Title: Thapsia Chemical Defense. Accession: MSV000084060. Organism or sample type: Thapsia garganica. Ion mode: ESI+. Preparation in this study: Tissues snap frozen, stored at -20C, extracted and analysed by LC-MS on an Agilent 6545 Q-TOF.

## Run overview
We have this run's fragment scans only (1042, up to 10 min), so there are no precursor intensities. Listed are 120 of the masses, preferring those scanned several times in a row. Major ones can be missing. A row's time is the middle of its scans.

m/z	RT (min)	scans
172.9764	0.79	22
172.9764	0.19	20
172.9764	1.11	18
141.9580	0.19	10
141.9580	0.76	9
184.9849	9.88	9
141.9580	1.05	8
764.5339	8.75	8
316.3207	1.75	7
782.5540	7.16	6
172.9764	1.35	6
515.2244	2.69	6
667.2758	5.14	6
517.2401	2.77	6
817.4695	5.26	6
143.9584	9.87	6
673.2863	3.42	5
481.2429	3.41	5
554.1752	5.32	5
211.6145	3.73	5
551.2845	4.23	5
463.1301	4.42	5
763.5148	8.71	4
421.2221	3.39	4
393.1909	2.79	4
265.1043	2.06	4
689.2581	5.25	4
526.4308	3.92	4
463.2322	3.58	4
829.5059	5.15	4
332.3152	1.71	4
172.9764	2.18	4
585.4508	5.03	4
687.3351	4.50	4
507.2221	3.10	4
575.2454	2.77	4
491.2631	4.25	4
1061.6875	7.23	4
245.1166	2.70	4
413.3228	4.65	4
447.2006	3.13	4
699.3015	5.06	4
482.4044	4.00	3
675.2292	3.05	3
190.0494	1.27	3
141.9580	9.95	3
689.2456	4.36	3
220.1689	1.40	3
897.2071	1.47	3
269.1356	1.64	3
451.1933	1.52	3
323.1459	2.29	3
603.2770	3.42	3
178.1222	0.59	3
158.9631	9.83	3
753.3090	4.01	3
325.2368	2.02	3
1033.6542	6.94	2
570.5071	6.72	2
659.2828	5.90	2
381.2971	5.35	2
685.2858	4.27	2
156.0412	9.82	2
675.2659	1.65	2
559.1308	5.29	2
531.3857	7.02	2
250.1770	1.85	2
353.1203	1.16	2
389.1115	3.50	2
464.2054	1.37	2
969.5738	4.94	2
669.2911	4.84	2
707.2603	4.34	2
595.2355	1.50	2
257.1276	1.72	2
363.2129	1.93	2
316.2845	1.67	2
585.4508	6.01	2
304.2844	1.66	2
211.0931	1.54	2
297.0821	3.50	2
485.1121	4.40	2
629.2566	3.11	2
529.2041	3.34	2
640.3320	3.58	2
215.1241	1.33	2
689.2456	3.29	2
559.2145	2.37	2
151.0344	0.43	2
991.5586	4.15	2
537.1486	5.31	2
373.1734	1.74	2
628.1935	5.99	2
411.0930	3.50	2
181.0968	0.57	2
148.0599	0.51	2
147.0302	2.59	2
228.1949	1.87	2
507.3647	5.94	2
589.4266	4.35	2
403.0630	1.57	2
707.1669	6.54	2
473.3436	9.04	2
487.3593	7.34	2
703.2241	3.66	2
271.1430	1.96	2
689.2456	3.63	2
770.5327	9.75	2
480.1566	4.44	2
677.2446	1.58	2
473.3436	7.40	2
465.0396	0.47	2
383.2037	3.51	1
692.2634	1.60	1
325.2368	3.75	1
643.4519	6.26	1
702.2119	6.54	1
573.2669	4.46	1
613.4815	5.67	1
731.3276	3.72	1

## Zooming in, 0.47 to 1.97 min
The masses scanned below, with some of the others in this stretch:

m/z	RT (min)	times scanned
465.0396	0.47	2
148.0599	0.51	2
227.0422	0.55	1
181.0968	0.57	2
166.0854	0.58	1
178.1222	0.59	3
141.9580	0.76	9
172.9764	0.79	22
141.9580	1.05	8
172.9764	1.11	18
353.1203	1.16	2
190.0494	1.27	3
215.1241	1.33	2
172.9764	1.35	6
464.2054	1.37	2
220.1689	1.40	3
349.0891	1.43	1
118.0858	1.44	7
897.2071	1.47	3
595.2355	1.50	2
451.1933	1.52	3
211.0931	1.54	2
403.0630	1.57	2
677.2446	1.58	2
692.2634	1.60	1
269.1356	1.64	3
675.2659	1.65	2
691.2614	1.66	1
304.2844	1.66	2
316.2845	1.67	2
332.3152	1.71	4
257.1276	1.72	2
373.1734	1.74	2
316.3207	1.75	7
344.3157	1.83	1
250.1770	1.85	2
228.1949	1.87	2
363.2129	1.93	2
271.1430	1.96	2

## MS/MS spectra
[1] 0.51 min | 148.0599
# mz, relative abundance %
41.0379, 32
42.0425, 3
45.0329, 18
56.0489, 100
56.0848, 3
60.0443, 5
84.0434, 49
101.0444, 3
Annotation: The ion is C5H10NO4+. Confidence 1.00.
Annotated peaks: 41.0379 = C3H5+; 45.0329 = C2H5O+; 56.0489 = C3H6N+ (loss of C2H4O4); 60.0443 = C2H6NO+ (loss of C3H4O3); 84.0434 = C4H6NO+ (loss of CH2O2 + H2O)

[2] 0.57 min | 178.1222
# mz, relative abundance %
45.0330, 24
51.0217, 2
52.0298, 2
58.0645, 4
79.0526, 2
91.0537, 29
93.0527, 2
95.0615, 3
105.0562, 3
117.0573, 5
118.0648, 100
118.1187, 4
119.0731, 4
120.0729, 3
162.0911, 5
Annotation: The ion is C11H16NO+. Confidence 0.98.
Annotated peaks: 45.0330 = C2H5O+; 91.0537 = C7H7+ (loss of C4H9NO); 118.0648 = C8H8N+ (loss of C3H8O); 162.0911 = C10H12NO+ (loss of CH4)

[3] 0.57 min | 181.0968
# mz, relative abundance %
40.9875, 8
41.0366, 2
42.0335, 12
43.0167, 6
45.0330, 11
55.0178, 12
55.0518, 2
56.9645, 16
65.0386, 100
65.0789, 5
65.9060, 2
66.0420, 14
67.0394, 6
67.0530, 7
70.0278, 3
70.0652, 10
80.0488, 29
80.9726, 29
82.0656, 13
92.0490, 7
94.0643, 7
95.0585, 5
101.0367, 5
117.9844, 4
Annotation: The ion is C9H13N2O2+. Confidence 0.99.
Annotated peaks: 42.0335 = C2H4N+; 43.0167 = C2H3O+; 45.0330 = C2H5O+; 55.0178 = C3H3O+; 65.0386 = C5H5+; 67.0530 = C5H7+; 70.0652 = C4H8N+; 80.0488 = C5H6N+; 82.0656 = C5H8N+ (loss of C4H5NO2); 92.0490 = C6H6N+ (loss of C3H7NO2); 94.0643 = C6H8N+ (loss of C3H5NO2)

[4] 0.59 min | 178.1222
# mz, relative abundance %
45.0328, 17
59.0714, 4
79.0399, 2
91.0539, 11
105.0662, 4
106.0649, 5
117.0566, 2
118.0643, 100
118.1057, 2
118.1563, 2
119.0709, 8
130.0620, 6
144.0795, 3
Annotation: The ion is C11H16NO+. Confidence 0.98.
Annotated peaks: 45.0328 = C2H5O+; 91.0539 = C7H7+ (loss of C4H9NO); 106.0649 = C7H8N+ (loss of C4H8O); 118.0643 = C8H8N+ (loss of C3H8O)

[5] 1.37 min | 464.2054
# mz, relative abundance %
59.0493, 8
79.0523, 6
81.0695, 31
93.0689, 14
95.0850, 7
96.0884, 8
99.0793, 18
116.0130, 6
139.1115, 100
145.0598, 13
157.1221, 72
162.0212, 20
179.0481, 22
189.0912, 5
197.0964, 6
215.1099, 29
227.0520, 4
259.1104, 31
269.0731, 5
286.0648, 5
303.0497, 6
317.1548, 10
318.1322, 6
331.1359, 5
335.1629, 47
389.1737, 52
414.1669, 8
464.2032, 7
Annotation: Likely formula C19H33N3O8S ([M+H]+, ion C19H34N3O8S+). Confidence 0.96. Likely class: Carboxylic acids and derivatives.
Annotated peaks: 59.0493 = C3H7O+; 81.0695 = C6H9+; 93.0689 = C7H9+; 95.0850 = C7H11+; 99.0793 = C6H11O+; 139.1115 = C9H15O+; 145.0598 = C5H9N2O3+; 157.1221 = C9H17O2+; 162.0212 = C5H8NO3S+; 189.0912 = C12H13O2+; 215.1099 = C11H19O2S+; 259.1104 = C11H19N2O3S+; 317.1548 = C17H23N3OS+•; 335.1629 = C14H27N2O5S+; 389.1737 = C17H29N2O6S+ (loss of C2H5NO2); 414.1669 = C18H28N3O6S+; 464.2032 = C19H34N3O8S+ precursor

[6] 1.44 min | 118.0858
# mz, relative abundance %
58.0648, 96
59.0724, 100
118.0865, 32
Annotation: The ion is C5H12NO2+. Confidence 1.00. Likely class: Carboxylic acids and derivatives.
Annotated peaks: 58.0648 = C3H8N+ (loss of C2H4O2); 118.0865 = C5H12NO2+ precursor

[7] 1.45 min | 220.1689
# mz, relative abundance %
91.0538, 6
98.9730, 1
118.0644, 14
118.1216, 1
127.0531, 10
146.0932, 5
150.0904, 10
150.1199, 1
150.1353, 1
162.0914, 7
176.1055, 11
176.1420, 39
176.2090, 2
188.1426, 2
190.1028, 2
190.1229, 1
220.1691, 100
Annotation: Likely formula C14H21NO ([M+H]+, ion C14H22NO+). Confidence 0.92.
Structure candidates for C14H21NO [M+H]+, most likely first: 0.14 4-(4-butylphenyl)morpholine, CCCCc1ccc(N2CCOCC2)cc1; 0.05 4-[4-(2-methylpropyl)phenyl]morpholine, CC(C)Cc1ccc(N2CCOCC2)cc1; 0.04 4-[3-(2-methylpropyl)phenyl]morpholine, CC(C)Cc1cccc(N2CCOCC2)c1; 0.77 none of these
Annotated peaks: 91.0538 = C7H7+; 118.0644 = C8H8N+; 150.0904 = C9H12NO+ (loss of C5H10); 162.0914 = C10H12NO+ (loss of C4H10); 176.1055 = C11H14NO+ (loss of C3H8); 176.1420 = C12H18N+ (loss of C2H4O); 188.1426 = C13H18N+ (loss of CH4O); 220.1691 = C14H22NO+ precursor

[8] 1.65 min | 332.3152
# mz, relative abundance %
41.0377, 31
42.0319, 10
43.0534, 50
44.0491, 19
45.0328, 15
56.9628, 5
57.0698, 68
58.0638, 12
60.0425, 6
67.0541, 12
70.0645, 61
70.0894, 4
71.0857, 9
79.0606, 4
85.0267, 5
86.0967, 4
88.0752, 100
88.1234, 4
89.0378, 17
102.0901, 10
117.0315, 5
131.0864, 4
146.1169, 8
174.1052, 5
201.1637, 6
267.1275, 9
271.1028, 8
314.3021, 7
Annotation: The ion is C19H42NO3+. Confidence 1.00. Likely class: Organonitrogen compounds.
Annotated peaks: 41.0377 = C3H5+; 43.0534 = C3H7+; 44.0491 = C2H6N+; 45.0328 = C2H5O+; 57.0698 = C4H9+; 58.0638 = C3H8N+; 67.0541 = C5H7+; 70.0645 = C4H8N+; 71.0857 = C5H11+; 88.0752 = C4H10NO+; 102.0901 = C5H12NO+; 146.1169 = C7H16NO2+

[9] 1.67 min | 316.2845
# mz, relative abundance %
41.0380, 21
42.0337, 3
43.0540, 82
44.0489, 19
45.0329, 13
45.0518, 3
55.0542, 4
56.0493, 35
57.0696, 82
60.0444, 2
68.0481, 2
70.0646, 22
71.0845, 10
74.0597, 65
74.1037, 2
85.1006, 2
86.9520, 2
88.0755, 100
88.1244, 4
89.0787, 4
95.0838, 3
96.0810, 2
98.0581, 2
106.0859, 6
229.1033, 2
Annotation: Likely formula C18H37NO3 ([M+H]+, ion C18H38NO3+). Confidence 0.77.
Annotated peaks: 41.0380 = C3H5+; 43.0540 = C3H7+; 44.0489 = C2H6N+; 45.0329 = C2H5O+; 56.0493 = C3H6N+; 57.0696 = C4H9+; 70.0646 = C4H8N+; 71.0845 = C5H11+; 74.0597 = C3H8NO+; 88.0755 = C4H10NO+; 106.0859 = C4H12NO2+

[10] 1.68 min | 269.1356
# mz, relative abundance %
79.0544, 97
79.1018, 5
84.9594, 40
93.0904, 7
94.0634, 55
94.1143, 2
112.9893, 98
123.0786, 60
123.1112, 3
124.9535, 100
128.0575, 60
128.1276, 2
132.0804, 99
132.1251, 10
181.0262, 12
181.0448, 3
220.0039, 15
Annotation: The ion is C12H22NaO5+. This ion alone may not settle the call. Some main peaks are unassigned, so the spectrum may be mixed.

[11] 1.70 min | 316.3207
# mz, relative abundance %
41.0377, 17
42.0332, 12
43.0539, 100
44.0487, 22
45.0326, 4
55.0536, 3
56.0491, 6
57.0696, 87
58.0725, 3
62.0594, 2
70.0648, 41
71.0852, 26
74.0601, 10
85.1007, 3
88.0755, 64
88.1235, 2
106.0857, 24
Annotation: Likely formula C19H41NO2 ([M+H]+, ion C19H42NO2+). Confidence 0.94. Likely class: Organonitrogen compounds.
Structure candidates for C19H41NO2 [M+H]+, most likely first: 0.44 2-[2-hydroxyethyl(pentadecyl)amino]ethanol, CCCCCCCCCCCCCCCN(CCO)CCO; 0.04 2-[2-hydroxyethyl(13-methyltetradecyl)amino]ethanol, CC(C)CCCCCCCCCCCCN(CCO)CCO; 0.52 none of these
Annotated peaks: 41.0377 = C3H5+; 42.0332 = C2H4N+; 43.0539 = C3H7+; 44.0487 = C2H6N+; 45.0326 = C2H5O+; 56.0491 = C3H6N+; 57.0696 = C4H9+; 70.0648 = C4H8N+; 71.0852 = C5H11+; 74.0601 = C3H8NO+; 88.0755 = C4H10NO+; 106.0857 = C4H12NO2+

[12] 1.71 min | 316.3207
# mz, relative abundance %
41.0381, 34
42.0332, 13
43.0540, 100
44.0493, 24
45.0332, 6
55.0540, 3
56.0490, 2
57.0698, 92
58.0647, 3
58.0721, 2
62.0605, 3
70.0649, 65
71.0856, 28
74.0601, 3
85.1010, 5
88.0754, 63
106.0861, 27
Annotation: Likely formula C19H41NO2 ([M+H]+, ion C19H42NO2+). Confidence 0.94. Likely class: Organonitrogen compounds.
Structure candidates for C19H41NO2 [M+H]+, most likely first: 0.44 2-[2-hydroxyethyl(pentadecyl)amino]ethanol, CCCCCCCCCCCCCCCN(CCO)CCO; 0.04 2-[2-hydroxyethyl(13-methyltetradecyl)amino]ethanol, CC(C)CCCCCCCCCCCCN(CCO)CCO; 0.52 none of these
Annotated peaks: 41.0381 = C3H5+; 42.0332 = C2H4N+; 43.0540 = C3H7+; 44.0493 = C2H6N+; 45.0332 = C2H5O+; 57.0698 = C4H9+; 70.0649 = C4H8N+; 71.0856 = C5H11+; 85.1010 = C6H13+; 88.0754 = C4H10NO+; 106.0861 = C4H12NO2+

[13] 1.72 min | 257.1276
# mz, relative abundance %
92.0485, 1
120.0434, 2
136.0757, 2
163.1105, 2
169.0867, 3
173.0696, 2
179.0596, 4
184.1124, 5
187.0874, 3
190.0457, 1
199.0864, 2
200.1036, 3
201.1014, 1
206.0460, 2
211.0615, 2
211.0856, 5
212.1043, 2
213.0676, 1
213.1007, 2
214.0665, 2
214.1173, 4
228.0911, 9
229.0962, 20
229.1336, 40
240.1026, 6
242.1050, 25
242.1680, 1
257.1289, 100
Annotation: The ion is C15H17N2O2+. Confidence 1.00.
Annotated peaks: 120.0434 = C7H6NO+; 136.0757 = C8H10NO+; 173.0696 = C10H9N2O+ (loss of C5H8O); 179.0596 = C12H7N2+; 184.1124 = C13H14N+ (loss of C2H3NO2); 187.0874 = C11H11N2O+ (loss of C4H6O); 199.0864 = C12H11N2O+ (loss of C3H6O); 211.0856 = C13H11N2O+ (loss of C2H6O); 213.1007 = C13H13N2O+ (loss of C2H4O); 229.0962 = C13H13N2O2+ (loss of C2H4); 229.1336 = C14H17N2O+ (loss of CO); 240.1026 = C15H14NO2+ (loss of NH3); 242.1050 = C14H14N2O2+•; 257.1289 = C15H17N2O2+ precursor

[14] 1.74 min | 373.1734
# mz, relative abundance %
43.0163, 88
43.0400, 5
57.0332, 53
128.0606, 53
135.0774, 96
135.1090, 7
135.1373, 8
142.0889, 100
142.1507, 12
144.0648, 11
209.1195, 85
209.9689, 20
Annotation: Fragments with one fitting formula: 144.0648 C6H10NO3+, 57.0332 C3H5O+. No confident formula. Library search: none.

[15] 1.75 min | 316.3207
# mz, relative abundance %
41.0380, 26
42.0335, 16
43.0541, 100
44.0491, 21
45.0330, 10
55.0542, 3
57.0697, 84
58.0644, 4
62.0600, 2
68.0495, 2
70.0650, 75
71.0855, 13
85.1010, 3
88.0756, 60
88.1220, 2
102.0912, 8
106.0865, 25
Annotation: Likely formula C19H41NO2 ([M+H]+, ion C19H42NO2+). Confidence 0.94. Likely class: Organonitrogen compounds.
Structure candidates for C19H41NO2 [M+H]+, most likely first: 0.44 2-[2-hydroxyethyl(pentadecyl)amino]ethanol, CCCCCCCCCCCCCCCN(CCO)CCO; 0.04 2-[2-hydroxyethyl(13-methyltetradecyl)amino]ethanol, CC(C)CCCCCCCCCCCCN(CCO)CCO; 0.52 none of these
Annotated peaks: 41.0380 = C3H5+; 42.0335 = C2H4N+; 43.0541 = C3H7+; 44.0491 = C2H6N+; 45.0330 = C2H5O+; 57.0697 = C4H9+; 70.0650 = C4H8N+; 71.0855 = C5H11+; 88.0756 = C4H10NO+; 102.0912 = C5H12NO+; 106.0865 = C4H12NO2+

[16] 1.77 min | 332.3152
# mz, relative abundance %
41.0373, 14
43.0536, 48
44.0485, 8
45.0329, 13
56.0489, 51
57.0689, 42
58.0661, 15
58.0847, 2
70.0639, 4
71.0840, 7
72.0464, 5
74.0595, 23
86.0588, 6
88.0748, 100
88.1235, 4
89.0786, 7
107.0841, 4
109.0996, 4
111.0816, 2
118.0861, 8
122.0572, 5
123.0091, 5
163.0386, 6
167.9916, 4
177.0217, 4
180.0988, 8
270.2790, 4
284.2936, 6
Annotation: Likely formula C19H41NO3 ([M+H]+, ion C19H42NO3+). Confidence 0.85. Likely class: Organonitrogen compounds.
Structure candidates for C19H41NO3 [M+H]+, most likely first: 0.16 CCCCCCCCCCCCCCC[N+]([O-])(CCO)CCO (in silico); 0.84 none of these
Annotated peaks: 43.0536 = C3H7+; 44.0485 = C2H6N+; 45.0329 = C2H5O+; 56.0489 = C3H6N+; 57.0689 = C4H9+; 58.0661 = C3H8N+; 70.0639 = C4H8N+; 74.0595 = C3H8NO+; 86.0588 = C4H8NO+; 88.0748 = C4H10NO+; 118.0861 = C5H12NO2+; 284.2936 = C18H38NO+ (loss of CH4O2)

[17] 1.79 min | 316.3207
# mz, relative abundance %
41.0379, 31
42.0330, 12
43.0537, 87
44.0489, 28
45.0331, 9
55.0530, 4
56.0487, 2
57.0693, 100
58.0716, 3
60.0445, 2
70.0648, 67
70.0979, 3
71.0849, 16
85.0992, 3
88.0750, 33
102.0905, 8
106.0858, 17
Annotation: Likely formula C19H41NO2 ([M+H]+, ion C19H42NO2+). Confidence 0.94. Likely class: Organonitrogen compounds.
Structure candidates for C19H41NO2 [M+H]+, most likely first: 0.44 2-[2-hydroxyethyl(pentadecyl)amino]ethanol, CCCCCCCCCCCCCCCN(CCO)CCO; 0.04 2-[2-hydroxyethyl(13-methyltetradecyl)amino]ethanol, CC(C)CCCCCCCCCCCCN(CCO)CCO; 0.52 none of these
Annotated peaks: 41.0379 = C3H5+; 42.0330 = C2H4N+; 43.0537 = C3H7+; 44.0489 = C2H6N+; 45.0331 = C2H5O+; 57.0693 = C4H9+; 70.0648 = C4H8N+; 71.0849 = C5H11+; 88.0750 = C4H10NO+; 102.0905 = C5H12NO+; 106.0858 = C4H12NO2+

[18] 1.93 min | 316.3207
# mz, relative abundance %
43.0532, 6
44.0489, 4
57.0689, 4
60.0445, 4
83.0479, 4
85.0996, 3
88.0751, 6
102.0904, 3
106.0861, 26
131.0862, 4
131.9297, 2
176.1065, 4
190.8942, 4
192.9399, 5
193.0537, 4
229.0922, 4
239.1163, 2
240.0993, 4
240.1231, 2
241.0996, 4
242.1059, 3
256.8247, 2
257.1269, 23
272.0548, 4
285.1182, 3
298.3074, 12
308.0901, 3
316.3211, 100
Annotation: The ion is C19H42NO2+.

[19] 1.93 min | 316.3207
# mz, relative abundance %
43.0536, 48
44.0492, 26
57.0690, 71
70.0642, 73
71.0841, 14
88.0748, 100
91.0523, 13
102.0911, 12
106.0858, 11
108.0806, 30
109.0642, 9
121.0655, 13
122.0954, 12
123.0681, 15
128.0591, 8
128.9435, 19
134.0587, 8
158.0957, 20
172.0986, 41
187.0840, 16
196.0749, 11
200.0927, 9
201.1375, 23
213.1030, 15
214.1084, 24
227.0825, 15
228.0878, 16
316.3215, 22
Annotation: Likely formula C19H41NO2 ([M+H]+, ion C19H42NO2+). Confidence 0.79.
Structure candidates, most likely first: 0.38 2-[2-hydroxyethyl(pentadecyl)amino]ethanol, CCCCCCCCCCCCCCCN(CCO)CCO as [M+H]+; 0.07 FA 19:0, CCCCCCCCCCCCCCCCCCC(=O)O as [M+NH4]+; 0.07 Methyl stearate, CCCCCCCCCCCCCCCCCC(=O)OC as [M+NH4]+; 0.48 none of these
Annotated peaks: 43.0536 = C3H7+; 44.0492 = C2H6N+; 57.0690 = C4H9+; 70.0642 = C4H8N+; 88.0748 = C4H10NO+; 102.0911 = C5H12NO+; 106.0858 = C4H12NO2+; 316.3215 = C19H42NO2+ precursor

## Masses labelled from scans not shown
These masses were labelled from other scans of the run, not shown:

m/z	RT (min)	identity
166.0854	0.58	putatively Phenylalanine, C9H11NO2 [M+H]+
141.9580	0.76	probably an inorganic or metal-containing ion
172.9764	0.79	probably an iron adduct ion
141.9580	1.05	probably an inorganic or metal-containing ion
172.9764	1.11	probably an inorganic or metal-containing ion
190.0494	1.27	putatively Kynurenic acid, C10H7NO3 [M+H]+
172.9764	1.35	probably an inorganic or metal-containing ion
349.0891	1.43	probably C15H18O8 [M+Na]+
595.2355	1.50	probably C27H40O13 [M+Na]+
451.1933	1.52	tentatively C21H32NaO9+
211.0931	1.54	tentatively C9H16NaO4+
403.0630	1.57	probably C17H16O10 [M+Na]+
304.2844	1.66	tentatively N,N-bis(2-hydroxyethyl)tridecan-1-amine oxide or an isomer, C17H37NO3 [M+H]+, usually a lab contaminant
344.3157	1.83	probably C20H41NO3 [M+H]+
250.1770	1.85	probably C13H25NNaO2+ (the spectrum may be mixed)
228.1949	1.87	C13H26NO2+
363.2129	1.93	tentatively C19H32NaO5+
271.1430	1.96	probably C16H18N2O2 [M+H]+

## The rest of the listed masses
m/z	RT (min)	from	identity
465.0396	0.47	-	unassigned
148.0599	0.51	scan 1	C5H10NO4+
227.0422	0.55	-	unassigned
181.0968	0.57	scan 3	C9H13N2O2+
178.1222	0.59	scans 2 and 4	C11H16NO+
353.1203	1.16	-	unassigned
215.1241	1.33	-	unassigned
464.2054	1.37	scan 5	probably C19H33N3O8S [M+H]+
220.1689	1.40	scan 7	probably C14H21NO [M+H]+
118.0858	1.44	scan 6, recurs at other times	C5H12NO2+ (perhaps background, or a peak's tail)
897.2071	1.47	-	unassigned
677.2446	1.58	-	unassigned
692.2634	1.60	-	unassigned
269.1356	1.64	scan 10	probably C12H22NaO5+ (the spectrum may be mixed)
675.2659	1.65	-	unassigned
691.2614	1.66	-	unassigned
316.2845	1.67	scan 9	probably C18H37NO3 [M+H]+
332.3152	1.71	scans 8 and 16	probably C19H41NO3 [M+H]+
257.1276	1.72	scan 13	C15H17N2O2+
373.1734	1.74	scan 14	unassigned
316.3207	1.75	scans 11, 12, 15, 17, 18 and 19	probably C19H41NO2 [M+H]+